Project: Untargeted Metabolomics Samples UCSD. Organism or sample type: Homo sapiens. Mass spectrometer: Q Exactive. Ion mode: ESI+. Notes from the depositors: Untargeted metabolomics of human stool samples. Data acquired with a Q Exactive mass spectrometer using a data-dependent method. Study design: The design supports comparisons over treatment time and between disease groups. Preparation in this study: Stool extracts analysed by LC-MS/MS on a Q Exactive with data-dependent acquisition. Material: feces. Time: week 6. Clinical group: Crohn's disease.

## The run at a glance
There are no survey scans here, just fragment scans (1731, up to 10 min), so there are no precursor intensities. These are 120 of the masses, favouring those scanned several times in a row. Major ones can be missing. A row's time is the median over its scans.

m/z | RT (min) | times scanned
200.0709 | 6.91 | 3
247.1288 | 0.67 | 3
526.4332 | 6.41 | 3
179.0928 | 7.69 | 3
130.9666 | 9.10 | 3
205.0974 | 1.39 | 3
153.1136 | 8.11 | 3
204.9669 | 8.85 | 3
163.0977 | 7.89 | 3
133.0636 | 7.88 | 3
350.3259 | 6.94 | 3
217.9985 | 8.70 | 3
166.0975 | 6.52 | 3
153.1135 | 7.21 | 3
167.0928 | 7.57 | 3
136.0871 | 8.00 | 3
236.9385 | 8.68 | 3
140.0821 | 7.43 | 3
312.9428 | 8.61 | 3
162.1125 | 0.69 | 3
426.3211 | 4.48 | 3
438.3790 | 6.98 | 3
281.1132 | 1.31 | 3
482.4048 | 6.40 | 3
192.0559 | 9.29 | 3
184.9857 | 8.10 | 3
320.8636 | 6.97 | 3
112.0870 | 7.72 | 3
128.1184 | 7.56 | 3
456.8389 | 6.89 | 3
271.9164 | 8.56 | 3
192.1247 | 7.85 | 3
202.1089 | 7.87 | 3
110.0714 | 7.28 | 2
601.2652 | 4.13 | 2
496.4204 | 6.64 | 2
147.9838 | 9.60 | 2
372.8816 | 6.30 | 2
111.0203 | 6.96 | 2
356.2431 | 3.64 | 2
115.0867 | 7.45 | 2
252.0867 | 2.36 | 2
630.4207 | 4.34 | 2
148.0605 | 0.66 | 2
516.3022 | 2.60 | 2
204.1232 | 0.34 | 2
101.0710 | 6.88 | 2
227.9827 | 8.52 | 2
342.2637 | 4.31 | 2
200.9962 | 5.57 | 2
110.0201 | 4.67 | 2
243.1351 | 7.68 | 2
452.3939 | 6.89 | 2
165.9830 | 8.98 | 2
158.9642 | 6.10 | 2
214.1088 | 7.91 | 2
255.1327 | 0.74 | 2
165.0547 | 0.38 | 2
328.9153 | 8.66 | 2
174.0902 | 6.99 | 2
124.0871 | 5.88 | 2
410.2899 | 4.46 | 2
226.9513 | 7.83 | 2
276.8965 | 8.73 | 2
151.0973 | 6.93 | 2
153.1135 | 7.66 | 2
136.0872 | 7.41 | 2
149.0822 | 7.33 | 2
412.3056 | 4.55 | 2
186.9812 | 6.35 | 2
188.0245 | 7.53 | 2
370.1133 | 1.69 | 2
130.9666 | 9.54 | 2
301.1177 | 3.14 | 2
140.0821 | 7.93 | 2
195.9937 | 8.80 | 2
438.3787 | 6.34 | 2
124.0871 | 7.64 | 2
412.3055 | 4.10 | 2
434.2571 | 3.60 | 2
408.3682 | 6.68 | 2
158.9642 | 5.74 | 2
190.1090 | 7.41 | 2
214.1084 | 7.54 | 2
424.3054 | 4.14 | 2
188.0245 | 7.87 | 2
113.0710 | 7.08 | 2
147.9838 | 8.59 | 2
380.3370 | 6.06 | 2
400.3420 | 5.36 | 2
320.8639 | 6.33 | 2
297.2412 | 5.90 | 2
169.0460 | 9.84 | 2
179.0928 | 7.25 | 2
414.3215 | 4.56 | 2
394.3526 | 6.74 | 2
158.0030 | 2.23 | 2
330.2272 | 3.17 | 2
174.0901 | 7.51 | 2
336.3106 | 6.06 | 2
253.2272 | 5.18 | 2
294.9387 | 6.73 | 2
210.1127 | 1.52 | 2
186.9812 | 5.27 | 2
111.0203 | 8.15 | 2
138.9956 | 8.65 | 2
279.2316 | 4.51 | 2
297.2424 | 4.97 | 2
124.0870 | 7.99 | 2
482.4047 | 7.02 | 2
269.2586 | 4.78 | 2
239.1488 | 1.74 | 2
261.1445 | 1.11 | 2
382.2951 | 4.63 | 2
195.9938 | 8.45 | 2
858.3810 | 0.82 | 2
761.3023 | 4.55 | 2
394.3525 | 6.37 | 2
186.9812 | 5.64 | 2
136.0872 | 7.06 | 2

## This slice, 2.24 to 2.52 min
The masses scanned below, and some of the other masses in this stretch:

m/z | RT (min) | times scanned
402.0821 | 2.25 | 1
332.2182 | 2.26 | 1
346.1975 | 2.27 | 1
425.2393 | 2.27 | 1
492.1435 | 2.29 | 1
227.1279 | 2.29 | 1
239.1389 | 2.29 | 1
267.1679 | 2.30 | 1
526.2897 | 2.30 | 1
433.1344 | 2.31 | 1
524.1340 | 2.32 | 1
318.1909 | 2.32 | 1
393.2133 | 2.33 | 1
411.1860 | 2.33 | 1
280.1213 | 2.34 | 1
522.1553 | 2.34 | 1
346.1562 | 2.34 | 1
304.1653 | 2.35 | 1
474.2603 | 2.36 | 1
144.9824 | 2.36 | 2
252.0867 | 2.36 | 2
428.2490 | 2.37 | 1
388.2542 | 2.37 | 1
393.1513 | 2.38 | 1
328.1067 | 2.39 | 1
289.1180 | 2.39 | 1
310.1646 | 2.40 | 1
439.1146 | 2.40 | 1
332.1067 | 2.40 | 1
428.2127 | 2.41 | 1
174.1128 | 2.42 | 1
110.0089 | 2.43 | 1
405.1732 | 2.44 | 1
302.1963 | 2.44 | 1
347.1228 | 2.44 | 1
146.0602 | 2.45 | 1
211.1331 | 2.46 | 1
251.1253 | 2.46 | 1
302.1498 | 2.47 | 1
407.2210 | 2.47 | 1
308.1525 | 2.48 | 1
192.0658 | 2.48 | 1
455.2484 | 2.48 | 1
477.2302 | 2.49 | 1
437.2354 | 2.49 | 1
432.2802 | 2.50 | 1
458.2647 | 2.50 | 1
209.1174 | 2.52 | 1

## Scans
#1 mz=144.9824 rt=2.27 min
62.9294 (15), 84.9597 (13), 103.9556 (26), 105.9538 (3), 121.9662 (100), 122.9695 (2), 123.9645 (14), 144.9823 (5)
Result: Reads as inorganic or metal-containing ion.

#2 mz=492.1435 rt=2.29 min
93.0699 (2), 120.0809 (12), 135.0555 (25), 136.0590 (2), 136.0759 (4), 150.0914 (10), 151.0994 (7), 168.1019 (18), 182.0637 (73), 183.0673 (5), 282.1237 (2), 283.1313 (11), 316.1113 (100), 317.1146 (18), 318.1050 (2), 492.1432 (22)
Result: Tentative composition C22H26N3O8S+.
Peaks:
- m/z 492.1432 C22H26N3O8S+ precursor
- m/z 316.1113 C16H18N3O2S+
- m/z 283.1313 C16H17N3O2+•
- m/z 182.0637 C9H12NOS+
- m/z 168.1019 C9H14NO2+
- m/z 150.0914 C9H12NO+
- m/z 136.0759 C8H10NO+
- m/z 135.0555 C7H7N2O+
- m/z 120.0809 C8H10N+
Candidates for C22H25N3O8S [M+H]+, with the chance of each:
- COc1c(C)cnc(CSc2nc3ccc(OC4OC(C(=O)O)C(O)C(O)C4O)cc3[nH]2)c1C (in silico), p=17%
- not listed, p=83%

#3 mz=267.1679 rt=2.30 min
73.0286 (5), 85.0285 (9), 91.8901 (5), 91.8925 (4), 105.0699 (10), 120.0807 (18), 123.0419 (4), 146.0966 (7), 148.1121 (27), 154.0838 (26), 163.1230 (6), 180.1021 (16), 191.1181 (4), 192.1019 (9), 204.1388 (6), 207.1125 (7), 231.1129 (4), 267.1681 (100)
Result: C12H24N2NaO3+; most likely C12H24N2O3 as [M+Na]+. No structure assigned. Likely class: Carboxylic acids and derivatives.
Peaks:
- m/z 267.1681 C12H24N2NaO3+ precursor
- m/z 180.1021 C10H14NO2+
- m/z 163.1230 C10H15N2+
- m/z 154.0838 C6H13NNaO2+
- m/z 148.1121 C10H14N+
- m/z 146.0966 C10H12N+
- m/z 123.0419 C5H8NaO2+
- m/z 120.0807 C8H10N+
- m/z 105.0699 C8H9+
- m/z 85.0285 C4H5O2+
- m/z 73.0286 C3H5O2+
Candidates for C12H24N2O3 [M+Na]+, with the chance of each:
- Leucylleucine, CC(C)CC(N)C(=O)NC(CC(C)C)C(=O)O, p=14%
- H-Ile-Leu-OH, CCC(C)C(N)C(=O)NC(CC(C)C)C(=O)O, p=10%
- Isoleucylisoleucine, CCC(C)C(N)C(=O)NC(C(=O)O)C(C)CC, p=6%
- H-Leu-Ile-OH, CCC(C)C(NC(=O)C(N)CC(C)C)C(=O)O, p=3%
- not listed, p=67%

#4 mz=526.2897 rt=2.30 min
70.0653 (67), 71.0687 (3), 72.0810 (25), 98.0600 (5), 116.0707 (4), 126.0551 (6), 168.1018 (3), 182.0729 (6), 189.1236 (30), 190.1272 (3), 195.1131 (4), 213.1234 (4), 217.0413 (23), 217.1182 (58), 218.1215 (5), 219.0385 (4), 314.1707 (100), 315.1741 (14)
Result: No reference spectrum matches. No formula scored well. By mass alone: 126.0551 C6H8NO2+, 72.0810 C4H10N+, 70.0653 C4H8N+.

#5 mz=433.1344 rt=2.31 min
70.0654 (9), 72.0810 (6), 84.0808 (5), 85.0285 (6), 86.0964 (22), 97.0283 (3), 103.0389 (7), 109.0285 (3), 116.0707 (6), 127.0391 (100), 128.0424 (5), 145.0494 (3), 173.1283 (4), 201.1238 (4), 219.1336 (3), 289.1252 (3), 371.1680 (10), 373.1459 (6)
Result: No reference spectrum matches. No formula scored well. By mass alone: 127.0391 C6H7O3+, 116.0707 C5H10NO2+, 103.0389 C4H7O3+, 86.0964 C5H12N+, 85.0285 C4H5O2+, 72.0810 C4H10N+, 70.0654 C4H8N+.

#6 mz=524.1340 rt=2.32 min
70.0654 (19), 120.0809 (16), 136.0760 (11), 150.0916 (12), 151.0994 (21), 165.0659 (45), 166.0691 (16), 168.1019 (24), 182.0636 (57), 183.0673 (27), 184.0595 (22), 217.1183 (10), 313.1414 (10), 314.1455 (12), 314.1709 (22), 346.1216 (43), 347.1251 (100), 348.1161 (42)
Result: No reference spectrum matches. No formula scored well. By mass alone: 168.1019 C9H14NO2+, 150.0916 C9H12NO+, 136.0760 C8H10NO+, 120.0809 C8H10N+, 70.0654 C4H8N+.

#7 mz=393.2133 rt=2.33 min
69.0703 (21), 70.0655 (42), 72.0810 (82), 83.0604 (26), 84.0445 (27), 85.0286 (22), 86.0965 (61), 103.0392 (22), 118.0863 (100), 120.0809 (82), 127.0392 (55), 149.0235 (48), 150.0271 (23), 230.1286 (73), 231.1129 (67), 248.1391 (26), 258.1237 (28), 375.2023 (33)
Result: Tentatively Gln-Phe-Val, CC(C)C(NC(=O)C(Cc1ccccc1)NC(=O)C(N)CCC(N)=O)C(=O)O or a related isomer (C19H28N4O5, [M+H]+). Likely class: Polypeptides.
Peaks:
- m/z 375.2023 C19H27N4O4+ (H2O lost)
- m/z 258.1237 C14H16N3O2+
- m/z 248.1391 C13H18N3O2+
- m/z 231.1129 C13H15N2O2+
- m/z 230.1286 C13H16N3O+
- m/z 149.0235 C8H5O3+
- m/z 127.0392 C6H7O3+
- m/z 120.0809 C8H10N+
- m/z 118.0863 C5H12NO2+
- m/z 103.0392 C4H7O3+
- m/z 86.0965 C5H12N+
- m/z 85.0286 C4H5O2+
- m/z 84.0445 C4H6NO+
- m/z 83.0604 C4H7N2+
- m/z 72.0810 C4H10N+
- m/z 70.0655 C4H8N+
- m/z 69.0703 C5H9+

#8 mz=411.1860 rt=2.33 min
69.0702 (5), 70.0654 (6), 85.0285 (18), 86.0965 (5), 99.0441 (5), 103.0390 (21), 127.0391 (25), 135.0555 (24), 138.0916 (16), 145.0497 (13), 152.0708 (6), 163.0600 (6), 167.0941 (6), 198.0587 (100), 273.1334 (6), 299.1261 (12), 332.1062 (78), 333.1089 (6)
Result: Tentative composition C17H31O11+. Another ion of the same compound would help confirm this.

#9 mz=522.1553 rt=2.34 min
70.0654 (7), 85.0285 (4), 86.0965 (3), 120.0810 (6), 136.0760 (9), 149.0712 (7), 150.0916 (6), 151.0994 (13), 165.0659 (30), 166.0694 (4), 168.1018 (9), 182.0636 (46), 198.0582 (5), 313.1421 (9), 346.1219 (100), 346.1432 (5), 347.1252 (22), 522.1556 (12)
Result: C23H28N3O9S+; most likely C23H27N3O9S as [M+H]+. No structure assigned. Likely class: Organooxygen compounds.
Peaks:
- m/z 522.1556 C23H28N3O9S+ precursor
- m/z 346.1219 C17H20N3O3S+
- m/z 198.0582 C9H12NO2S+
- m/z 182.0636 C9H12NOS+
- m/z 168.1018 C9H14NO2+
- m/z 165.0659 C8H9N2O2+
- m/z 151.0994 C9H13NO+•
- m/z 150.0916 C9H12NO+
- m/z 149.0712 C8H9N2O+
- m/z 136.0760 C8H10NO+
- m/z 120.0810 C8H10N+
- m/z 85.0285 C4H5O2+
- m/z 70.0654 C4H8N+

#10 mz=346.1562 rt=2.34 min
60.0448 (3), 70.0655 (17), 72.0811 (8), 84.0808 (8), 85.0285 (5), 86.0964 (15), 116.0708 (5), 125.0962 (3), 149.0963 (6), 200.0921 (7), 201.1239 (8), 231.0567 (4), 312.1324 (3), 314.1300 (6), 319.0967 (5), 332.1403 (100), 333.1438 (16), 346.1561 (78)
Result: [M+H]+ of C18H20FN3O3; best candidate, uncertain: COC(=O)c1cn(C2CC2)c2cc(N3CCNCC3)c(F)cc2c1=O. Likely class: Quinolines and derivatives.
Peaks:
- m/z 346.1561 C18H21FN3O3+ precursor
- m/z 332.1403 C17H19FN3O3+ (CH2 lost)
- m/z 314.1300 C17H17FN3O2+ (CH4O lost)
- m/z 201.1239 C9H17N2O3+
- m/z 149.0963 C10H13O+
- m/z 116.0708 C5H10NO2+
- m/z 86.0964 C5H12N+
- m/z 85.0285 C4H5O2+
- m/z 84.0808 C5H10N+
- m/z 72.0811 C4H10N+
- m/z 70.0655 C4H8N+
Candidates for C18H20FN3O3 [M+H]+, with the chance of each:
- COC(=O)c1cn(C2CC2)c2cc(N3CCNCC3)c(F)cc2c1=O, p=66%
- CCn1cc(C(=O)OC)c(=O)c2cc(F)c(N3C=CNC(C)C3)cc21, p=4%
- not listed, p=30%

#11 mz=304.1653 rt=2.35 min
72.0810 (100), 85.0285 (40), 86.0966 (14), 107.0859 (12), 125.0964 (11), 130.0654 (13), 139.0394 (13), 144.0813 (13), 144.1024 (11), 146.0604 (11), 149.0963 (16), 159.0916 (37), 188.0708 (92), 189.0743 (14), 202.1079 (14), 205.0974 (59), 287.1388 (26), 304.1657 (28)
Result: Likely Val-trp, CC(C)C(N)C(=O)NC(Cc1c[nH]c2ccccc12)C(=O)O or a close isomer (C16H21N3O3, [M+H]+). Likely class: Carboxylic acids and derivatives.
Peaks:
- m/z 304.1657 C16H22N3O3+ precursor
- m/z 287.1388 C16H19N2O3+ (NH3 lost)
- m/z 205.0974 C11H13N2O2+ (C5H9NO lost)
- m/z 188.0708 C11H10NO2+
- m/z 159.0916 C10H11N2+
- m/z 149.0963 C10H13O+
- m/z 146.0604 C9H8NO+
- m/z 144.1024 C7H14NO2+
- m/z 144.0813 C10H10N+
- m/z 139.0394 C7H7O3+
- m/z 130.0654 C9H8N+
- m/z 125.0964 C8H13O+
- m/z 107.0859 C8H11+
- m/z 86.0966 C5H12N+
- m/z 85.0285 C4H5O2+
- m/z 72.0810 C4H10N+
Candidates for C16H21N3O3 [M+H]+, with the chance of each:
- Val-trp, CC(C)C(N)C(=O)NC(Cc1c[nH]c2ccccc12)C(=O)O, p=27%
- tryptophylvaline, CC(C)C(NC(=O)C(N)Cc1c[nH]c2ccccc12)C(=O)O, p=4%
- 2-(2-aminopentanoylamino)-3-(1H-indol-3-yl)propanoic acid, CCCC(N)C(=O)NC(Cc1c[nH]c2ccccc12)C(=O)O, p=3%
- not listed, p=66%

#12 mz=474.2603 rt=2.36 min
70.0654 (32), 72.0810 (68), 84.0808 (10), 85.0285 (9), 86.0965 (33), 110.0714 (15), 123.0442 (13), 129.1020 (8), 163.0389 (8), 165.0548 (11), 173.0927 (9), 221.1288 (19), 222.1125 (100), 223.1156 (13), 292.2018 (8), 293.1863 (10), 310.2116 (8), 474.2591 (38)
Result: Tentatively NCCCCN(CCCNC(=O)CCc1ccc(O)c(O)c1)C(=O)CCc1ccc(O)c(O)c1 or a related isomer (C25H35N3O6, [M+H]+). Likely class: Phenols.
Peaks:
- m/z 474.2591 C25H36N3O6+ precursor
- m/z 293.1863 C16H25N2O3+
- m/z 292.2018 C16H26N3O2+
- m/z 222.1125 C12H16NO3+
- m/z 221.1288 C12H17N2O2+
- m/z 173.0927 C7H13N2O3+
- m/z 165.0548 C9H9O3+
- m/z 163.0389 C9H7O3+
- m/z 129.1020 C6H13N2O+
- m/z 123.0442 C7H7O2+
- m/z 110.0714 C5H8N3+
- m/z 86.0965 C5H12N+
- m/z 85.0285 C4H5O2+
- m/z 84.0808 C5H10N+
- m/z 72.0810 C4H10N+
- m/z 70.0654 C4H8N+
Candidates for C25H35N3O6 [M+H]+, with the chance of each:
- NCCCCN(CCCNC(=O)CCc1ccc(O)c(O)c1)C(=O)CCc1ccc(O)c(O)c1, p=31%
- Di-dihydrocaffeoyl spermidine, O=C(CCc1ccc(O)c(O)c1)NCCCCNCCCNC(=O)CCc1ccc(O)c(O)c1, p=14%
- NCCCN(CCCCNC(=O)CCc1ccc(O)c(O)c1)C(=O)CCc1ccc(O)c(O)c1, p=7%
- NCCCNCCCCN(C(=O)CCc1ccc(O)c(O)c1)C(=O)CCc1ccc(O)c(O)c1, p=6%
- not listed, p=42%

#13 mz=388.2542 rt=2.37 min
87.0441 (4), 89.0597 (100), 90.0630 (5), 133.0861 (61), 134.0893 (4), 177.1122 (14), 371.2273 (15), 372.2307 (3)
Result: Likely Octaethylene glycol, OCCOCCOCCOCCOCCOCCOCCOCCO (C16H34O9, [M+NH4]+). Likely class: Organooxygen compounds.
Peaks:
- m/z 371.2273 C16H35O9+ (NH3 lost)
- m/z 177.1122 C8H17O4+
- m/z 133.0861 C6H13O3+
- m/z 89.0597 C4H9O2+
Candidates for C16H34O9 [M+NH4]+, with the chance of each:
- Octaethylene glycol, OCCOCCOCCOCCOCCOCCOCCOCCO, p=90%
- not listed, p=10%

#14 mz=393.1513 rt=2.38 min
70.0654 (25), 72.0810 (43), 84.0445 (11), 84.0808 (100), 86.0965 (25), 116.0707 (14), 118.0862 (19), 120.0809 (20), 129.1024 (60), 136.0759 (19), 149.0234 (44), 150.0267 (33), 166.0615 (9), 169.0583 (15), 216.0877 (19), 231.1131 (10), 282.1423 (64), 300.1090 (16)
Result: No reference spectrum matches. No formula scored well. By mass alone: 136.0759 C8H10NO+, 129.1024 C6H13N2O+, 120.0809 C8H10N+, 118.0862 C5H12NO2+, 116.0707 C5H10NO2+, 86.0965 C5H12N+, 84.0808 C5H10N+, 84.0445 C4H6NO+, 72.0810 C4H10N+, 70.0654 C4H8N+.

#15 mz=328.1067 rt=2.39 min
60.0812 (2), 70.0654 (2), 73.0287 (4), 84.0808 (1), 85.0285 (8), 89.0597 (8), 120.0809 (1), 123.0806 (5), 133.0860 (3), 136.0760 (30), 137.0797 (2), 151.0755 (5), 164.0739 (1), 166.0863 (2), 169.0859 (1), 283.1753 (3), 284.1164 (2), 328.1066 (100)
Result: [M+Na]+ of C15H16FN3O3; best candidate, uncertain: NCCNc1cc2c(cc1F)c(=O)c(C(=O)O)cn2C1CC1. Likely class: Quinolines and derivatives. Another ion of the same compound would help confirm this.
Peaks:
- m/z 328.1066 C15H16FN3NaO3+ precursor
- m/z 284.1164 C14H16FN3NaO+ (CO2 lost)
- m/z 166.0863 C9H12NO2+
- m/z 151.0755 C9H11O2+
- m/z 123.0806 C8H11O+
- m/z 120.0809 C8H10N+
- m/z 85.0285 C4H5O2+
- m/z 73.0287 C3H5O2+
- m/z 70.0654 C4H8N+
- m/z 60.0812 C3H10N+

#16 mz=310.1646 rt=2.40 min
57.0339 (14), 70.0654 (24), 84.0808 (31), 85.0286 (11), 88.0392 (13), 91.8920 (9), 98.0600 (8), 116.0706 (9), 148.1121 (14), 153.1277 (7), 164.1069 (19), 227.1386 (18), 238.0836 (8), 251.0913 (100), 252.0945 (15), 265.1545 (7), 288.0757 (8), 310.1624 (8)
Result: Tentative composition C16H24NO5+. Likely class: Cinnamic acids and derivatives.
Peaks:
- m/z 310.1624 C16H24NO5+ precursor
- m/z 251.0913 C13H15O5+ (C3H9N lost)
- m/z 164.1069 C10H14NO+
- m/z 153.1277 C10H17O+
- m/z 148.1121 C10H14N+
- m/z 116.0706 C5H10NO2+
- m/z 98.0600 C5H8NO+
- m/z 88.0392 C3H6NO2+
- m/z 85.0286 C4H5O2+
- m/z 84.0808 C5H10N+
- m/z 70.0654 C4H8N+
- m/z 57.0339 C3H5O+

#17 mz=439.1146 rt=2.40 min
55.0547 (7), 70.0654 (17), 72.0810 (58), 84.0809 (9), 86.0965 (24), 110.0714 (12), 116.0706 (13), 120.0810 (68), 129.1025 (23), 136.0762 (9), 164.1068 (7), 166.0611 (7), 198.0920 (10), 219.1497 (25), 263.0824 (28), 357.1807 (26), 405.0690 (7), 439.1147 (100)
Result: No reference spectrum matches. Tentative formulas, best first: C23H15N6O4+, score 0.23. Mass differences fit C6H8O6 to 263.0824. By mass alone: 164.1068 C10H14NO+, 136.0762 C8H10NO+, 129.1025 C6H13N2O+, 120.0810 C8H10N+, 116.0706 C5H10NO2+, 110.0714 C5H8N3+, 86.0965 C5H12N+, 84.0809 C5H10N+, 72.0810 C4H10N+, 70.0654 C4H8N+, 55.0547 C4H7+.

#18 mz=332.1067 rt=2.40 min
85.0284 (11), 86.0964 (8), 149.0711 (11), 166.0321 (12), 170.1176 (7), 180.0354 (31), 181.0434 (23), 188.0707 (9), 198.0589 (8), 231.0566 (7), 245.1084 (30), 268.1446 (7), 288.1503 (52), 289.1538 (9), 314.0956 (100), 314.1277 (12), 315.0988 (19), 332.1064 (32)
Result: C16H18N3O3S+; most likely C16H17N3O3S as [M+H]+. No structure assigned. Likely class: Benzimidazoles. This scan alone may not settle the call.
Peaks:
- m/z 332.1064 C16H18N3O3S+ precursor
- m/z 314.0956 C16H16N3O2S+ (H2O lost)
- m/z 268.1446 C16H18N3O+ (O2S lost)
- m/z 198.0589 C9H12NO2S+
- m/z 188.0707 C11H10NO2+
- m/z 181.0434 C8H9N2OS+
- m/z 180.0354 C8H8N2OS+•
- m/z 166.0321 C8H8NOS+
- m/z 149.0711 C8H9N2O+
- m/z 86.0964 C5H12N+
- m/z 85.0284 C4H5O2+
Candidates for C16H17N3O3S [M+H]+, with the chance of each:
- COc1ccc2nc(SCc3[nH]cc(C)c(=O)c3CO)[nH]c2c1 (in silico), p=13%
- COc1ccc2nc(S(=O)Cc3[nH]cc(C)c(=O)c3C)[nH]c2c1, p=4%
- not listed, p=83%

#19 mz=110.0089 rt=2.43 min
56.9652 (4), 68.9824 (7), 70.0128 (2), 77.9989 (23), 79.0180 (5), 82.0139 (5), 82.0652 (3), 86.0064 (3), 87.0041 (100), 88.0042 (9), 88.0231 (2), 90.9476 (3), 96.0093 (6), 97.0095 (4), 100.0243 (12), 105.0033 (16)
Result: Probably not a sample metabolite as such: magnesium adduct ion, MgC3H4NO2+.

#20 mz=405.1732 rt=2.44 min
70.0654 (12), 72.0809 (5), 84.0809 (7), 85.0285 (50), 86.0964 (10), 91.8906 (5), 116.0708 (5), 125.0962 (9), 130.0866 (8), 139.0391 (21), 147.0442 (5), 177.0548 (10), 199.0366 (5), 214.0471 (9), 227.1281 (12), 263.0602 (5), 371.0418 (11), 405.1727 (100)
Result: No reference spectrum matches. No formula scored well. By mass alone: 139.0391 C7H7O3+, 130.0866 C6H12NO2+, 125.0962 C8H13O+, 116.0708 C5H10NO2+, 86.0964 C5H12N+, 85.0285 C4H5O2+, 84.0809 C5H10N+, 72.0809 C4H10N+, 70.0654 C4H8N+.

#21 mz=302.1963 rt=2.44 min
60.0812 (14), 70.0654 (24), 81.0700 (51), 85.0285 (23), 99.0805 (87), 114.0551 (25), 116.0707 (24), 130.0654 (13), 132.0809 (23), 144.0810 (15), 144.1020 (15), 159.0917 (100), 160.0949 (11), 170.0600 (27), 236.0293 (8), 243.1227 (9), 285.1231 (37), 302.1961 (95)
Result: C15H28NO5+; most likely C15H27NO5 as [M+H]+. No structure assigned. This scan alone may not settle the call.
Peaks:
- m/z 302.1961 C15H28NO5+ precursor
- m/z 243.1227 C12H19O5+ (C3H9N lost)
- m/z 144.1020 C7H14NO2+
- m/z 144.0810 C10H10N+
- m/z 132.0809 C9H10N+
- m/z 130.0654 C9H8N+
- m/z 116.0707 C5H10NO2+
- m/z 114.0551 C5H8NO2+
- m/z 99.0805 C6H11O+
- m/z 85.0285 C4H5O2+
- m/z 81.0700 C6H9+
- m/z 70.0654 C4H8N+
- m/z 60.0812 C3H10N+
Candidates for C15H27NO5 [M+H]+, with the chance of each:
- CC1CCCC(CC(=O)OC(CC(=O)[O-])C[N+](C)(C)C)O1 (in silico), p=10%
- not listed, p=90%

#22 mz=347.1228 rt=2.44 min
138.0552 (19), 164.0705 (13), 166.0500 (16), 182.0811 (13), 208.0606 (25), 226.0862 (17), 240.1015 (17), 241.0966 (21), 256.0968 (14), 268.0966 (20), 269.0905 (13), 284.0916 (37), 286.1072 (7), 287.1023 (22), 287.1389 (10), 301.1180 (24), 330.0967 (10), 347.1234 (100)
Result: Tentative composition C17H19N2O6+.
Peaks:
- m/z 347.1234 C17H19N2O6+ precursor
- m/z 330.0967 C17H16NO6+ (NH3 lost)
- m/z 301.1180 C16H17N2O4+ (CH2O2 lost)
- m/z 287.1023 C15H15N2O4+ (C2H4O2 lost)
- m/z 286.1072 C16H16NO4+ (CH3NO2 lost)
- m/z 284.0916 C16H14NO4+ (CH5NO2 lost)
- m/z 269.0905 C12H15NO6+•
- m/z 268.0966 C16H14NO3+ (CH5NO3 lost)
- m/z 256.0968 C15H14NO3+ (C2H5NO3 lost)
- m/z 241.0966 C14H13N2O2+
- m/z 240.1015 C15H14NO2+
- m/z 226.0862 C14H12NO2+
- m/z 208.0606 C10H10NO4+
- m/z 182.0811 C9H12NO3+
- m/z 166.0500 C8H8NO3+
- m/z 164.0705 C9H10NO2+
- m/z 138.0552 C7H8NO2+

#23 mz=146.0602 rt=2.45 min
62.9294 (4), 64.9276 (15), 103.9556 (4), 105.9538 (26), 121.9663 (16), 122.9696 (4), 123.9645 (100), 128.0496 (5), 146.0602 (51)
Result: Tentative composition C9H8NO+. Much of the strong signal is not assigned to this ion.

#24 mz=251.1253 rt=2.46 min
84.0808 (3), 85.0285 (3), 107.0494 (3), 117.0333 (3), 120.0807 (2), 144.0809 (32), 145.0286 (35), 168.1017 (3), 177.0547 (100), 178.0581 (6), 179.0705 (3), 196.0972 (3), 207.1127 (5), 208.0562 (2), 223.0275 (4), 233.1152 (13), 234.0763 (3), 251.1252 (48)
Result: C12H20NaO4+; most likely C12H20O4 as [M+Na]+. No structure assigned. Much of the strong signal is not assigned to this ion.

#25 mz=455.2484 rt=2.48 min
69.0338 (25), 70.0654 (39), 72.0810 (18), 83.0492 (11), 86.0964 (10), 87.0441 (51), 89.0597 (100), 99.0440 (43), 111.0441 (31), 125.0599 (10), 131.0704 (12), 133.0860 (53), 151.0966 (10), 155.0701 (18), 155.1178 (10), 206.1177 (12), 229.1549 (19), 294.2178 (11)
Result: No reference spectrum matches. No formula scored well. By mass alone: 155.1178 C8H15N2O+, 155.0701 C8H11O3+, 151.0966 C6H15O4+, 133.0860 C6H13O3+, 131.0704 C6H11O3+, 125.0599 C7H9O2+, 111.0441 C6H7O2+, 99.0440 C5H7O2+, 89.0597 C4H9O2+, 87.0441 C4H7O2+, 86.0964 C5H12N+, 83.0492 C5H7O+, 72.0810 C4H10N+, 70.0654 C4H8N+, 69.0338 C4H5O+.

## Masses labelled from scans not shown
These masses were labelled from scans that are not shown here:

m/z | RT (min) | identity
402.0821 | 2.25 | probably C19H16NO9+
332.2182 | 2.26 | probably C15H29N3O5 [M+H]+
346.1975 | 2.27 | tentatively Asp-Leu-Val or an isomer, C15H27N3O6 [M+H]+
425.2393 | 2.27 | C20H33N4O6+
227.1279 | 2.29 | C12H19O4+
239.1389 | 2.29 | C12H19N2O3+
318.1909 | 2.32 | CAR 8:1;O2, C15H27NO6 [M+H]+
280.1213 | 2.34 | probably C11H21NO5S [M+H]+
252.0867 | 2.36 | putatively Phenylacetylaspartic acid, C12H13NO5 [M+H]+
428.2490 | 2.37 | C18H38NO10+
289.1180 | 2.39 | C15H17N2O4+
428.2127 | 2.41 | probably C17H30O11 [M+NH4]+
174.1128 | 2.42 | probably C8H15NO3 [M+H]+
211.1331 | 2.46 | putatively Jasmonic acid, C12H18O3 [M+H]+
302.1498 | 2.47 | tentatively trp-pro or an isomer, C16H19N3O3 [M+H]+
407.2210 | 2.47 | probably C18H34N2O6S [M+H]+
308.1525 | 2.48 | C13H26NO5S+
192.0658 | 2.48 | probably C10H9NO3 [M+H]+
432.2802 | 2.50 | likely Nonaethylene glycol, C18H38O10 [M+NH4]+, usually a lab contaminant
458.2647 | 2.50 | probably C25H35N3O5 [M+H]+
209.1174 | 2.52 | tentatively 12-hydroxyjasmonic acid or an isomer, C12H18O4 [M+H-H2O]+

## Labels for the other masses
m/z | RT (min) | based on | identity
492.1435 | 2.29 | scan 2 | tentatively C22H26N3O8S+
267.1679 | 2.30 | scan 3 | probably C12H24N2O3 [M+Na]+
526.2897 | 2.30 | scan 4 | no label
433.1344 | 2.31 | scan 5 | no label
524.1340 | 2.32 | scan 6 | no label
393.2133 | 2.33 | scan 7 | tentatively Gln-Phe-Val or an isomer, C19H28N4O5 [M+H]+
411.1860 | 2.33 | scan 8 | tentatively C17H31O11+
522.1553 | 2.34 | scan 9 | probably C23H27N3O9S [M+H]+
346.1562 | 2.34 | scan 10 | tentatively COC(=O)c1cn(C2CC2)c2cc(N3CCNCC3)c(F)cc2c1=O, C18H20FN3O3 [M+H]+
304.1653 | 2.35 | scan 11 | likely Val-trp or an isomer, C16H21N3O3 [M+H]+
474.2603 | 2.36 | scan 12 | tentatively NCCCCN(CCCNC(=O)CCc1ccc(O)c(O)c1)C(=O)CCc1ccc(O)c(O)c1 or an isomer, C25H35N3O6 [M+H]+
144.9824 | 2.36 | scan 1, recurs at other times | probably an inorganic or metal-containing ion (perhaps background, or a peak's tail)
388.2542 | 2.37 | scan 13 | likely Octaethylene glycol, C16H34O9 [M+NH4]+, usually a lab contaminant
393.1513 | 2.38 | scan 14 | no label
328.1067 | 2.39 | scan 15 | tentatively NCCNc1cc2c(cc1F)c(=O)c(C(=O)O)cn2C1CC1, C15H16FN3O3 [M+Na]+
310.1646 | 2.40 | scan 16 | tentatively C16H24NO5+
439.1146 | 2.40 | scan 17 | no label
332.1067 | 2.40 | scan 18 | probably C16H17N3O3S [M+H]+
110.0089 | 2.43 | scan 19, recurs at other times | probably a magnesium adduct ion (perhaps background, or a peak's tail)
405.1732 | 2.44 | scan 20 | no label
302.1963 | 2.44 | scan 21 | probably C15H27NO5 [M+H]+
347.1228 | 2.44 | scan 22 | tentatively C17H19N2O6+
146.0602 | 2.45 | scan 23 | tentatively C9H8NO+ (the spectrum may be mixed)
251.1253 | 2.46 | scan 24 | probably C12H20O4 [M+Na]+ (the spectrum may be mixed)
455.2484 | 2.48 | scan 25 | no label
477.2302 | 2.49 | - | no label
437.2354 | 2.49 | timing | probably [M+Na]+ of the molecule that gives 432.2802 (likely Nonaethylene glycol), usually a lab contaminant

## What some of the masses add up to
- At 2.50 min, 2 masses probably come from one molecule, likely Nonaethylene glycol (C18H38O10), usually a lab contaminant: 432.2802 [M+NH4]+ and 437.2354 [M+Na]+.